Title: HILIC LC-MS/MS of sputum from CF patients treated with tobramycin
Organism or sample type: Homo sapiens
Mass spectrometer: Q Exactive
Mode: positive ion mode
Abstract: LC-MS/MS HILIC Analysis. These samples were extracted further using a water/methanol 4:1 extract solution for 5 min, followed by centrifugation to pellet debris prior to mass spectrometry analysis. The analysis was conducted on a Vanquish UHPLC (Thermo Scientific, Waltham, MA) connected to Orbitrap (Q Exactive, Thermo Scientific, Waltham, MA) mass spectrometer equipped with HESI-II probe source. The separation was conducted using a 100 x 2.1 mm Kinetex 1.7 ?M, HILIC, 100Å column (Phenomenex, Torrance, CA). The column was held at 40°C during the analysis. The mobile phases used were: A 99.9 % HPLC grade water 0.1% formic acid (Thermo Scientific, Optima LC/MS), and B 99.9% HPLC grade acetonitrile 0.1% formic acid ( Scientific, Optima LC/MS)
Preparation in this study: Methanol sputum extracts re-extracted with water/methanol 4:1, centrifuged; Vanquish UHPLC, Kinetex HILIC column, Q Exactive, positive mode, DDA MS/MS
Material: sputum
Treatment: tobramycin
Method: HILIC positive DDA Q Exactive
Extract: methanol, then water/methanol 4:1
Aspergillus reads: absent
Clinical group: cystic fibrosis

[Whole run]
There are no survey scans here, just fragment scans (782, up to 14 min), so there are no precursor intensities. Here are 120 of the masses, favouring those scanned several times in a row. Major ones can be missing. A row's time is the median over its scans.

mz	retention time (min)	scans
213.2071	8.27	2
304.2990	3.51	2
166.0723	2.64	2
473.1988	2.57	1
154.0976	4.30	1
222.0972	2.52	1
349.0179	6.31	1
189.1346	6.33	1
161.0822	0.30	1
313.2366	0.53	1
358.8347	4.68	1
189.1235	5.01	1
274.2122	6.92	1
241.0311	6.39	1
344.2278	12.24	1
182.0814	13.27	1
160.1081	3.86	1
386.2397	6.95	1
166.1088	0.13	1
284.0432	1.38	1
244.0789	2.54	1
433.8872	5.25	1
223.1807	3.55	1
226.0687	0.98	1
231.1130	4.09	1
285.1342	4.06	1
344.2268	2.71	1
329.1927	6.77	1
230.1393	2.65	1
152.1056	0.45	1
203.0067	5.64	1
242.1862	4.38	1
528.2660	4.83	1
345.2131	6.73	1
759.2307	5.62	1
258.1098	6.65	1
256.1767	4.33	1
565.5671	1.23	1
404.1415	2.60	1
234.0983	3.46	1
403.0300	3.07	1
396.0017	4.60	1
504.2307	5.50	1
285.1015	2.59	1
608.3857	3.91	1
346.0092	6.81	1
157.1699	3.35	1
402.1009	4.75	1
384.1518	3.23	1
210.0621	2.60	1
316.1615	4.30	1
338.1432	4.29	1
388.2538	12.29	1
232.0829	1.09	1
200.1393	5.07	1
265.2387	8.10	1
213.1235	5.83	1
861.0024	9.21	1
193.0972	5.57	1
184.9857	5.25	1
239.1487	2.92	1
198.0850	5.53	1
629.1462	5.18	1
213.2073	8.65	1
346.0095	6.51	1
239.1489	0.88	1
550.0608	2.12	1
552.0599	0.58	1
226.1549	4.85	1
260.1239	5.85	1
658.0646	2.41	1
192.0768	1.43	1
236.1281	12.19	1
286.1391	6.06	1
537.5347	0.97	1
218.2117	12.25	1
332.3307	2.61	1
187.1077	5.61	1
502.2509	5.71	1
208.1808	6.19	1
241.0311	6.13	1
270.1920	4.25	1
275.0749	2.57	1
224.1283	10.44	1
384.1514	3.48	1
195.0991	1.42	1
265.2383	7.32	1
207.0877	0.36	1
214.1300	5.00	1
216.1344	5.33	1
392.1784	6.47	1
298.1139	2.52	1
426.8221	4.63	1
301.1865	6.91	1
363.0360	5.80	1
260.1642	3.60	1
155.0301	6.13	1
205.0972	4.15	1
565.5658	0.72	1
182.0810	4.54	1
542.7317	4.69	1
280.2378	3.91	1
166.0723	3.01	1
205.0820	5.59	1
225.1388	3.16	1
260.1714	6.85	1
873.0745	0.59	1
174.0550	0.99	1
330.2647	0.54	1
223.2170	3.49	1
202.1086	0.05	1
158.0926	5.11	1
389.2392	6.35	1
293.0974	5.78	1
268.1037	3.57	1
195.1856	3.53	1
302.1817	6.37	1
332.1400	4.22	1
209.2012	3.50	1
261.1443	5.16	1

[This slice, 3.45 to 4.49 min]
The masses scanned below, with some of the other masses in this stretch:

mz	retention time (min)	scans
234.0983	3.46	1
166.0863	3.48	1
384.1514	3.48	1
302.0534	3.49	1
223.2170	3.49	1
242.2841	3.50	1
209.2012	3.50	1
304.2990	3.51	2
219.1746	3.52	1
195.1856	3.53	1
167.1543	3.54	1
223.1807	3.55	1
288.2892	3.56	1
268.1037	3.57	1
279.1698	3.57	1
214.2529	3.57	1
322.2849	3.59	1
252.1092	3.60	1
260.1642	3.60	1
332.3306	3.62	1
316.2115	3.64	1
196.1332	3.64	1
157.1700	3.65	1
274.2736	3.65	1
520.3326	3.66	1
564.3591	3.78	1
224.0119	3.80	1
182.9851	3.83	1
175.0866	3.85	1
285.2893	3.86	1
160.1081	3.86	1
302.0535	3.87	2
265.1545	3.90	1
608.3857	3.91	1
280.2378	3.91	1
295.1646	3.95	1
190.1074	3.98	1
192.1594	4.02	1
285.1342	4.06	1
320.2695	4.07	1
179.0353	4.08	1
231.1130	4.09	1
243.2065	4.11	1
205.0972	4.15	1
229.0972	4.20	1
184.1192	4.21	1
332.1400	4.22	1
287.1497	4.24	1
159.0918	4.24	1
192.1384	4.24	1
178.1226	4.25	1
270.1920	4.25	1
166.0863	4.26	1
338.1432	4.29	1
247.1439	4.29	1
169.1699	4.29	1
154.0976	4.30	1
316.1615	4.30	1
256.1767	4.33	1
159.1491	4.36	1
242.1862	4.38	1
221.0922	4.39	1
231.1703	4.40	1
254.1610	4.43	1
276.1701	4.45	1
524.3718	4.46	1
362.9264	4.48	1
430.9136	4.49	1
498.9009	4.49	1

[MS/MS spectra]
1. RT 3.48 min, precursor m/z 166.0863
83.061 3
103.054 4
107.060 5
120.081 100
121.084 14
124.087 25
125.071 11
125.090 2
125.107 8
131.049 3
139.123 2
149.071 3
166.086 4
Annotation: Tentatively Phenylalanine, NC(Cc1ccccc1)C(=O)O or a related isomer (C9H11NO2, [M+H]+). (p = 0.67). Class: Carboxylic acids and derivatives.
Peak assignments: m/z 103.054 C8H7+ (loss of CH5NO2) | m/z 120.081 C8H10N+ (loss of CH2O2) | m/z 166.086 precursor
Chance of each structure for C9H11NO2 [M+H]+: Phenylalanine, NC(Cc1ccccc1)C(=O)O (0.45) | not listed (0.55)

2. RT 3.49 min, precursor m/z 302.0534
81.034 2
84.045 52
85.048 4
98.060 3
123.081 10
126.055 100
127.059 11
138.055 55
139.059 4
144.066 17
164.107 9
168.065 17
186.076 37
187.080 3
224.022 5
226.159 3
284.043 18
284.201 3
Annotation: Ion C8H16NO9S+, likely [M+H]+ of C8H15NO9S; structure open. (p = 0.74).
Peak assignments: m/z 84.045 C4H6NO+ | m/z 123.081 C8H11O+ | m/z 126.055 C6H8NO2+ | m/z 138.055 C7H8NO2+ | m/z 144.066 C6H10NO3+ | m/z 224.022 C6H10NO6S+ (loss of C2H6O3) | m/z 284.043 C8H14NO8S+ (loss of H2O)
Chance of each structure for C8H15NO9S [M+H]+: N-Acetylglucosamine 6-sulfate, CC(=O)NC1C(O)OC(COS(=O)(=O)O)C(O)C1O (0.36) | not listed (0.64)

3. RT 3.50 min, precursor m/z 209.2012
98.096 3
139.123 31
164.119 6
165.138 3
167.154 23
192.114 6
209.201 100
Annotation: The ion is C13H25N2+. (p = 0.99).
Peak assignments: m/z 98.096 C6H12N+ | m/z 139.123 C8H15N2+ (loss of C5H10) | m/z 165.138 C10H17N2+ (loss of C3H8) | m/z 167.154 C10H19N2+ (loss of C3H6) | m/z 209.201 precursor

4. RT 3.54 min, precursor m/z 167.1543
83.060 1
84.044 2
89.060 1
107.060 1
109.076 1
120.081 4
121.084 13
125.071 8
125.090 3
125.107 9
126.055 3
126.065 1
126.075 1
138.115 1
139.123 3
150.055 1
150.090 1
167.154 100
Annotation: The ion is C10H19N2+. A better scan would help confirm this.

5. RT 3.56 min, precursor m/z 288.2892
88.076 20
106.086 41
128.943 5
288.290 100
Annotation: The ion is C17H38NO2+. (p = 1.00).
Peak assignments: m/z 88.076 C4H10NO+ | m/z 106.086 C4H12NO2+ | m/z 288.290 precursor

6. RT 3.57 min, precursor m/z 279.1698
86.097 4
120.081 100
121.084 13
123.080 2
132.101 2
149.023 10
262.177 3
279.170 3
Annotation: Tentatively H-Phe-Leu-OH, CC(C)CC(NC(=O)C(N)Cc1ccccc1)C(=O)O or a related isomer (C15H22N2O3, [M+H]+). (p = 0.54). Class: Carboxylic acids and derivatives.
Peak assignments: m/z 120.081 C8H10N+ | m/z 149.023 C8H5O3+ | m/z 279.170 precursor

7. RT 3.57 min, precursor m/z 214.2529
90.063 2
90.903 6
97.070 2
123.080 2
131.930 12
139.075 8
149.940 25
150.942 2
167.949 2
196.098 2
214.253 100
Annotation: Best ion formula, uncertain: C14H32N+.

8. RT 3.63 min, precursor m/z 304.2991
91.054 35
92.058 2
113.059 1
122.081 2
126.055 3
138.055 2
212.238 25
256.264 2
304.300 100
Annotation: [M]+ of C21H38N: Benzododecinium, CCCCCCCCCCCC[N+](C)(C)Cc1ccccc1, or an isomer much like it. (p = 0.91). Class: Benzene and substituted derivatives.
Peak assignments: m/z 91.054 C7H7+ | m/z 212.238 C14H30N+ (loss of C7H8) | m/z 304.300 precursor
Chance of each structure for C21H38N [M]+: Benzododecinium, CCCCCCCCCCCC[N+](C)(C)Cc1ccccc1 (0.46) | not listed (0.54)

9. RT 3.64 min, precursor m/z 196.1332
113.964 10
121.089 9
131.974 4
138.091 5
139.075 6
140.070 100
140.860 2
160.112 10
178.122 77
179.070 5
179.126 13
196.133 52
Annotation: The ion is C11H18NO2+. (p = 1.00).
Peak assignments: m/z 138.091 C8H12NO+ (loss of C3H6O) | m/z 139.075 C8H11O2+ (loss of C3H7N) | m/z 140.070 C7H10NO2+ (loss of C4H8) | m/z 160.112 C11H14N+ (loss of 2 H2O) | m/z 178.122 C11H16NO+ (loss of H2O) | m/z 196.133 precursor

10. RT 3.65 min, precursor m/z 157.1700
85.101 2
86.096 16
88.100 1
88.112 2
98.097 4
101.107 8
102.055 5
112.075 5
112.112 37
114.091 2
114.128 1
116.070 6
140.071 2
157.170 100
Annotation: The ion is C9H21N2+. (p = 0.98).
Peak assignments: m/z 85.101 C6H13+ (loss of C3H8N2) | m/z 86.096 C5H12N+ (loss of C4H9N) | m/z 88.112 C5H14N+ (loss of C4H7N) | m/z 98.097 C6H12N+ (loss of C3H9N) | m/z 101.107 C5H13N2+ (loss of C4H8) | m/z 112.112 C7H14N+ (loss of C2H7N) | m/z 157.170 precursor

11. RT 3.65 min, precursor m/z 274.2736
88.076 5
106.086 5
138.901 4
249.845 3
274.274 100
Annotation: The ion is C16H36NO2+. (p = 0.98).
Peak assignments: m/z 88.076 C4H10NO+ | m/z 106.086 C4H12NO2+ | m/z 274.274 precursor

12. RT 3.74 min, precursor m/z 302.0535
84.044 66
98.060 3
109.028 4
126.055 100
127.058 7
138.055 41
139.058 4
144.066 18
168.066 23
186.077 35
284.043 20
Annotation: Ion C8H16NO9S+, likely [M+H]+ of C8H15NO9S; structure open. (p = 0.74).
Peak assignments: m/z 84.044 C4H6NO+ | m/z 109.028 C6H5O2+ | m/z 126.055 C6H8NO2+ | m/z 138.055 C7H8NO2+ | m/z 144.066 C6H10NO3+ | m/z 284.043 C8H14NO8S+ (loss of H2O)
Chance of each structure for C8H15NO9S [M+H]+: N-Acetylglucosamine 6-sulfate, CC(=O)NC1C(O)OC(COS(=O)(=O)O)C(O)C1O (0.36) | not listed (0.64)

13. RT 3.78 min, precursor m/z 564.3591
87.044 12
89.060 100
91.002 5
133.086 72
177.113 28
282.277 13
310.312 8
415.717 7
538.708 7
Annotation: Best structure, with high confidence: dodecaethylene glycol, OCCOCCOCCOCCOCCOCCOCCOCCOCCOCCOCCOCCO (C24H50O13, [M+NH4]+). (p = 0.95). Class: Organooxygen compounds.
Peak assignments: m/z 87.044 C4H7O2+ | m/z 89.060 C4H9O2+ from *CCOCCO | m/z 91.002 C2H3O4+ | m/z 133.086 C6H13O3+ from *CCOCCOCCO | m/z 177.113 C8H17O4+ from *CCOCCOCCOCCO | m/z 310.312 C20H40NO+
Chance of each structure for C24H50O13 [M+NH4]+: dodecaethylene glycol, OCCOCCOCCOCCOCCOCCOCCOCCOCCOCCOCCOCCO (0.95) | not listed (0.05)

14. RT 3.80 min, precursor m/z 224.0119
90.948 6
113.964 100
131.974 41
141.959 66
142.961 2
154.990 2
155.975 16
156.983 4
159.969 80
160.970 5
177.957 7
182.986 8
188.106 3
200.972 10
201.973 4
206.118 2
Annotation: Likely inorganic or metal-containing ion. (p = 0.80)

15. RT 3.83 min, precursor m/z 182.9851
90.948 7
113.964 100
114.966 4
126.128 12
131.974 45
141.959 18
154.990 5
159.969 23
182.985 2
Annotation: Likely inorganic or metal-containing ion. (p = 0.80)

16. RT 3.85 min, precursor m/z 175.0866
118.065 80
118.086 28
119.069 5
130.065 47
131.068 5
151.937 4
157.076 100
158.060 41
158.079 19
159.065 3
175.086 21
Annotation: Ion C10H11N2O+, likely [M+H]+ of C10H10N2O; structure open. (p = 0.98).
Peak assignments: m/z 118.065 C8H8N+ (loss of C2H3NO) | m/z 130.065 C9H8N+ (loss of CH3NO) | m/z 157.076 C10H9N2+ (loss of H2O) | m/z 158.060 C10H8NO+ (loss of NH3) | m/z 175.086 precursor
Chance of each structure for C10H10N2O [M+H]+: 2-amino-1-(1H-indol-3-yl)ethanone, NCC(=O)c1c[nH]c2ccccc12 (0.33) | not listed (0.67)

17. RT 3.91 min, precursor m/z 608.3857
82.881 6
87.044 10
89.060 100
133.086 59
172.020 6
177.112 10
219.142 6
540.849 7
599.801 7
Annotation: Best structure, with high confidence: HO-PEG13-OH, OCCOCCOCCOCCOCCOCCOCCOCCOCCOCCOCCOCCOCCO (C26H54O14, [M+NH4]+). (p = 0.95). Class: Organooxygen compounds.
Peak assignments: m/z 87.044 C4H7O2+ | m/z 89.060 C4H9O2+ from *CCOCCO | m/z 133.086 C6H13O3+ from *CCOCCOCCO | m/z 177.112 C8H17O4+ from *CCOCCOCCOCCO
Chance of each structure for C26H54O14 [M+NH4]+: HO-PEG13-OH, OCCOCCOCCOCCOCCOCCOCCOCCOCCOCCOCCOCCOCCO (0.95) | not listed (0.05)

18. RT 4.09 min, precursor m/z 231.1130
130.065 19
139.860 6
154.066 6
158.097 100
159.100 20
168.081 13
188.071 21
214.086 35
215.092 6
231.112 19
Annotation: [M+H]+ of Tetrahydroharman-3-carboxylic acid (C13H14N2O2); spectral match. CC1NC(C(=O)O)Cc2c1[nH]c1ccccc21. Class: Alkaloids and derivatives / Harmala alkaloids.
Peak assignments: m/z 130.065 C9H8N+ indolylmethyl (quinolinium) | m/z 154.066 C11H8N+ (loss of C2H7NO2) | m/z 158.097 C11H12N+ (loss of C2H3NO2) | m/z 168.081 C12H10N+ (loss of CH5NO2) | m/z 188.071 C11H10NO2+ (loss of C2H5N) | m/z 214.086 C13H12NO2+ (loss of NH3) | m/z 231.112 precursor

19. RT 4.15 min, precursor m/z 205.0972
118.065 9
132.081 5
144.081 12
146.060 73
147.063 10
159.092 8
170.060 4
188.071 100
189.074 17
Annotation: [M+H]+, C11H12N2O2, NC(Cc1c[nH]c2ccccc12)C(=O)O, Tryptophan [level 2] Ambiguous: O=C(O)CNCc1c[nH]c2ccccc12 fits too. (Organoheterocyclic compounds / Indoles and derivatives).
Peak assignments: m/z 118.065 C8H8N+ (loss of C3H5NO2) | m/z 132.081 C9H10N+ (loss of C2H3NO2) | m/z 144.081 C10H10N+ (loss of CH3NO2) | m/z 146.060 C9H8NO+ (loss of C2H5NO) | m/z 159.092 C10H11N2+ (loss of CH2O2) | m/z 170.060 C11H8NO+ (loss of H2O + NH3) | m/z 188.071 C11H10NO2+ (loss of NH3)

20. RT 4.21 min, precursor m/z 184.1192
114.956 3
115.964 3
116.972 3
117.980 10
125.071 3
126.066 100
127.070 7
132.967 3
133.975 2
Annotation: Ion C7H14N5O+, likely [M+H]+ of C7H13N5O; structure open. (p = 0.72).
Peak assignments: m/z 126.066 C5H8N3O+ (loss of C2H6N2)

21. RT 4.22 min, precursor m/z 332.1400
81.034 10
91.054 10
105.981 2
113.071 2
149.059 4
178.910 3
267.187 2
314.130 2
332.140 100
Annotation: Losses from the precursor: H2O to 314.130. Candidate ion formulas, none certain: C17H19FN3O3+ 0.60; C20H18N3O2+ 0.21. Top candidate: [M+H]+ of C17H18FN3O3. Assuming C17H19FN3O3+: assigned product ions: 314.130 C17H17FN3O2+, 149.059 C9H9O2+, 113.071 C5H9N2O+, 91.054 C7H7+.

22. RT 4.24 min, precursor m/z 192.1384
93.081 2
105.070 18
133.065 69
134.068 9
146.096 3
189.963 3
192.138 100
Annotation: The ion is C12H18NO+. (p = 1.00).
Peak assignments: m/z 105.070 C8H9+ (loss of C4H9NO) | m/z 133.065 C9H9O+ (loss of C3H9N) | m/z 146.096 C10H12N+ (loss of C2H6O) | m/z 192.138 precursor
Chance of each structure for C12H18NO [M]+: trimethyl-[2-(4-methylphenyl)-2-oxoethyl]azanium, Cc1ccc(C(=O)C[N+](C)(C)C)cc1 (0.22) | not listed (0.78)

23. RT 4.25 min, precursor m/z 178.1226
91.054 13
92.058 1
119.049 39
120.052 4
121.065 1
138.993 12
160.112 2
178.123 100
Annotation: The ion is C11H16NO+. (p = 0.94).
Peak assignments: m/z 91.054 C7H7+ (loss of C4H9NO) | m/z 119.049 C8H7O+ (loss of C3H9N) | m/z 178.123 precursor

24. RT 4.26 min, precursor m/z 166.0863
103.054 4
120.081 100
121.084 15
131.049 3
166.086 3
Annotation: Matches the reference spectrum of Phenylalanine. Formula C9H11NO2, ion [M+H]+, structure NC(Cc1ccccc1)C(=O)O. Stereochemistry is not determined. Class: Organic acids and derivatives / Carboxylic acids and derivatives.
Peak assignments: m/z 103.054 C8H7+ (loss of CH5NO2) | m/z 120.081 C8H10N+ (loss of CH2O2) | m/z 131.049 C9H7O+ (loss of H2O + NH3) | m/z 166.086 precursor

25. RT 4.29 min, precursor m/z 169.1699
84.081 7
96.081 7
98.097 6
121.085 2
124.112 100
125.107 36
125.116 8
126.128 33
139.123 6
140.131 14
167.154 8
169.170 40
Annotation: Ion C10H21N2+, likely [M+H]+ of C10H20N2; structure open. (p = 0.90).
Peak assignments: m/z 84.081 C5H10N+ (loss of C5H11N) | m/z 96.081 C6H10N+ (loss of C4H11N) | m/z 98.097 C6H12N+ (loss of C4H9N) | m/z 124.112 C8H14N+ (loss of C2H7N) | m/z 125.107 C7H13N2+ (loss of C3H8) | m/z 126.128 C8H16N+ (loss of C2H5N) | m/z 139.123 C8H15N2+ (loss of C2H6) | m/z 169.170 precursor

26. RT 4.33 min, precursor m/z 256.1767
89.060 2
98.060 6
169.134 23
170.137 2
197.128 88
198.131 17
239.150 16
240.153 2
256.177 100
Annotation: Ion C11H22N5O2+, likely [M+H]+ of C11H21N5O2; structure open. (p = 0.96). Class: Carboxylic acids and derivatives.
Peak assignments: m/z 98.060 C5H8NO+ | m/z 169.134 C9H17N2O+ (loss of C2H5N3O) | m/z 197.128 C10H17N2O2+ (loss of CH5N3) | m/z 239.150 C11H19N4O2+ (loss of NH3) | m/z 256.177 precursor
Chance of each structure for C11H21N5O2 [M+H]+: CC(C)C1NC(=O)C(CCCNC(=N)N)NC1=O (in silico) (0.18) | not listed (0.82)

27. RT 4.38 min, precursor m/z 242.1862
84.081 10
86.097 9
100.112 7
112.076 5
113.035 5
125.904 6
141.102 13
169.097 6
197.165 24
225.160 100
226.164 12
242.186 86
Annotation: Ion C12H24N3O2+, likely [M+H]+ of C12H23N3O2; structure open. (p = 0.73).
Peak assignments: m/z 84.081 C5H10N+ | m/z 86.097 C5H12N+ | m/z 100.112 C6H14N+ | m/z 112.076 C6H10NO+ | m/z 113.035 C4H5N2O2+ | m/z 141.102 C7H13N2O+ | m/z 169.097 C8H13N2O2+ (loss of C4H11N) | m/z 197.165 C11H21N2O+ (loss of CH3NO) | m/z 225.160 C12H21N2O2+ (loss of NH3) | m/z 242.186 precursor
Chance of each structure for C12H23N3O2 [M+H]+: 3-(4-aminobutyl)-6-(2-methylpropyl)piperazine-2,5-dione, CC(C)CC1NC(=O)C(CCCCN)NC1=O (0.40) | 3-(4-aminobutyl)-6-[(2S)-butan-2-yl]piperazine-2,5-dione, CCC(C)C1NC(=O)C(CCCCN)NC1=O (in silico) (0.10) | not listed (0.50)

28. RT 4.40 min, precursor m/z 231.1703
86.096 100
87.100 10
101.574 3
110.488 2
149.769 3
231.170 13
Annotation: Best ion formula, uncertain: C11H23N2O3+. Another ion of the same compound would help confirm this. (p = 0.68).
Peak assignments: m/z 86.096 C5H12N+ | m/z 231.170 precursor

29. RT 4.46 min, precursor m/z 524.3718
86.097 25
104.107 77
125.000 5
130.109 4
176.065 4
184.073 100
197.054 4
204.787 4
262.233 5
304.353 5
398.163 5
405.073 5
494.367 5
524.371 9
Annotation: [M+H]+ of LPC 18:0, C26H54NO7P (rule-based lipid annotation).
Peak assignments: m/z 86.097 C5H12N+ | m/z 104.107 C5H14NO+ | m/z 125.000 C2H6O4P+ | m/z 184.073 C5H15NO4P+ | m/z 524.371 precursor

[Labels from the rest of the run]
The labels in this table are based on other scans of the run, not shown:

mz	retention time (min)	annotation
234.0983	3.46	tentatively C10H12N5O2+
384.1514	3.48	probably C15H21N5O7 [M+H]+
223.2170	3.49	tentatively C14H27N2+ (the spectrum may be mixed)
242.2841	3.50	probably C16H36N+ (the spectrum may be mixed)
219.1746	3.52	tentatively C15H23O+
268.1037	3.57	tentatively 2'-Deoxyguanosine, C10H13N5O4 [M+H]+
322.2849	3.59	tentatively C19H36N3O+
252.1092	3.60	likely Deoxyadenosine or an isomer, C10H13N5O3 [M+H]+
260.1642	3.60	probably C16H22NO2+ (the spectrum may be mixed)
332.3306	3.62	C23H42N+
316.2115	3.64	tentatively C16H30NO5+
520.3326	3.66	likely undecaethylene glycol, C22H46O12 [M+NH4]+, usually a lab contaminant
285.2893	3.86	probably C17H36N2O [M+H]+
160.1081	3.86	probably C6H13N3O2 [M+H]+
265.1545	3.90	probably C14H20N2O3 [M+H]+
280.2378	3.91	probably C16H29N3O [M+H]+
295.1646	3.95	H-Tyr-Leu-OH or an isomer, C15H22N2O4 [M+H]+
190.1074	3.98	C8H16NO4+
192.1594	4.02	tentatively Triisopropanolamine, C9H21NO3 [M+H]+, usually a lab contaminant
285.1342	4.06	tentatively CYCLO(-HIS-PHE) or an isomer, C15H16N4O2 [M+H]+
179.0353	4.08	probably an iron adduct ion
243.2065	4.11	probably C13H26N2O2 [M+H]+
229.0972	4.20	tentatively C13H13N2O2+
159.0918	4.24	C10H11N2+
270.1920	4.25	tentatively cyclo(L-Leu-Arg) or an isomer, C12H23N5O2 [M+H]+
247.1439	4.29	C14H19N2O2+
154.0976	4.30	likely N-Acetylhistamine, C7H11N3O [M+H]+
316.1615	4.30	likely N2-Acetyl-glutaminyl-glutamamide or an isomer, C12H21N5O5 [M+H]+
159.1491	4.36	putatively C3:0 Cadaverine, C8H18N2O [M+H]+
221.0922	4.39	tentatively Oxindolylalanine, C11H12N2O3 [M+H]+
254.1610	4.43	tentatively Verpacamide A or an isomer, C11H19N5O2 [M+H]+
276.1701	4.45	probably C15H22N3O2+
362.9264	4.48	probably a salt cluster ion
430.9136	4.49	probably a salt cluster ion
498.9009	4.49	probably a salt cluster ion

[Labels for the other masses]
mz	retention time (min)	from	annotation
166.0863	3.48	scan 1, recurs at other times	tentatively Phenylalanine or an isomer, C9H11NO2 [M+H]+ (perhaps background, or a peak's tail)
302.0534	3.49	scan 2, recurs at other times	probably C8H15NO9S [M+H]+ (perhaps background, or a peak's tail)
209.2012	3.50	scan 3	C13H25N2+
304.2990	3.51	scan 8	Benzododecinium or an isomer, C21H38N [M]+, usually a lab contaminant
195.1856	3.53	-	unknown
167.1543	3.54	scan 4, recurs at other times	probably C10H19N2+ (perhaps background, or a peak's tail)
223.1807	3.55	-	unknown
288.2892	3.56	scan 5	C17H38NO2+
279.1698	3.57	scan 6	tentatively H-Phe-Leu-OH or an isomer, C15H22N2O3 [M+H]+
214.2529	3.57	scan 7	tentatively C14H32N+
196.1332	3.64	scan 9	C11H18NO2+
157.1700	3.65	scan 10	C9H21N2+
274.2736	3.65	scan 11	C16H36NO2+
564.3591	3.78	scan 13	dodecaethylene glycol, C24H50O13 [M+NH4]+, usually a lab contaminant
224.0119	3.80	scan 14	probably an inorganic or metal-containing ion
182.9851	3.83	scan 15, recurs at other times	probably an inorganic or metal-containing ion (perhaps background, or a peak's tail)
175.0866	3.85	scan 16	probably C10H10N2O [M+H]+
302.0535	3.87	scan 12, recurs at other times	probably C8H15NO9S [M+H]+ (perhaps background, or a peak's tail)
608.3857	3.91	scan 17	HO-PEG13-OH, C26H54O14 [M+NH4]+, usually a lab contaminant
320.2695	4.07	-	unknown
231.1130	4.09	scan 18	putatively Tetrahydroharman-3-carboxylic acid, C13H14N2O2 [M+H]+
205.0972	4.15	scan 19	putatively Tryptophan or an isomer, C11H12N2O2 [M+H]+
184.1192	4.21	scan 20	probably C7H13N5O [M+H]+
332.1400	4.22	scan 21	unknown
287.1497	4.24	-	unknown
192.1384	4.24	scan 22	C12H18NO+
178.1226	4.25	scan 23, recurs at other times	C11H16NO+ (perhaps background, or a peak's tail)
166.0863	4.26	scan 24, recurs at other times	putatively Phenylalanine, C9H11NO2 [M+H]+ (perhaps background, or a peak's tail)
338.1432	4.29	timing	probably [M+Na]+ of the molecule that gives 316.1615 (likely N2-Acetyl-glutaminyl-glutamamide or an isomer)
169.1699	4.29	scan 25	probably C10H20N2 [M+H]+
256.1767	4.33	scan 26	probably C11H21N5O2 [M+H]+
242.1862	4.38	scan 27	probably C12H23N3O2 [M+H]+
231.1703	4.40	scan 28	tentatively C11H23N2O3+
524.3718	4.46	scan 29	LPC 18:0, C26H54NO7P [M+H]+

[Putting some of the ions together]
- At 4.30 min, 2 masses probably come from one molecule, likely N2-Acetyl-glutaminyl-glutamamide or an isomer (C12H21N5O5): 316.1615 [M+H]+ and 338.1432 [M+Na]+.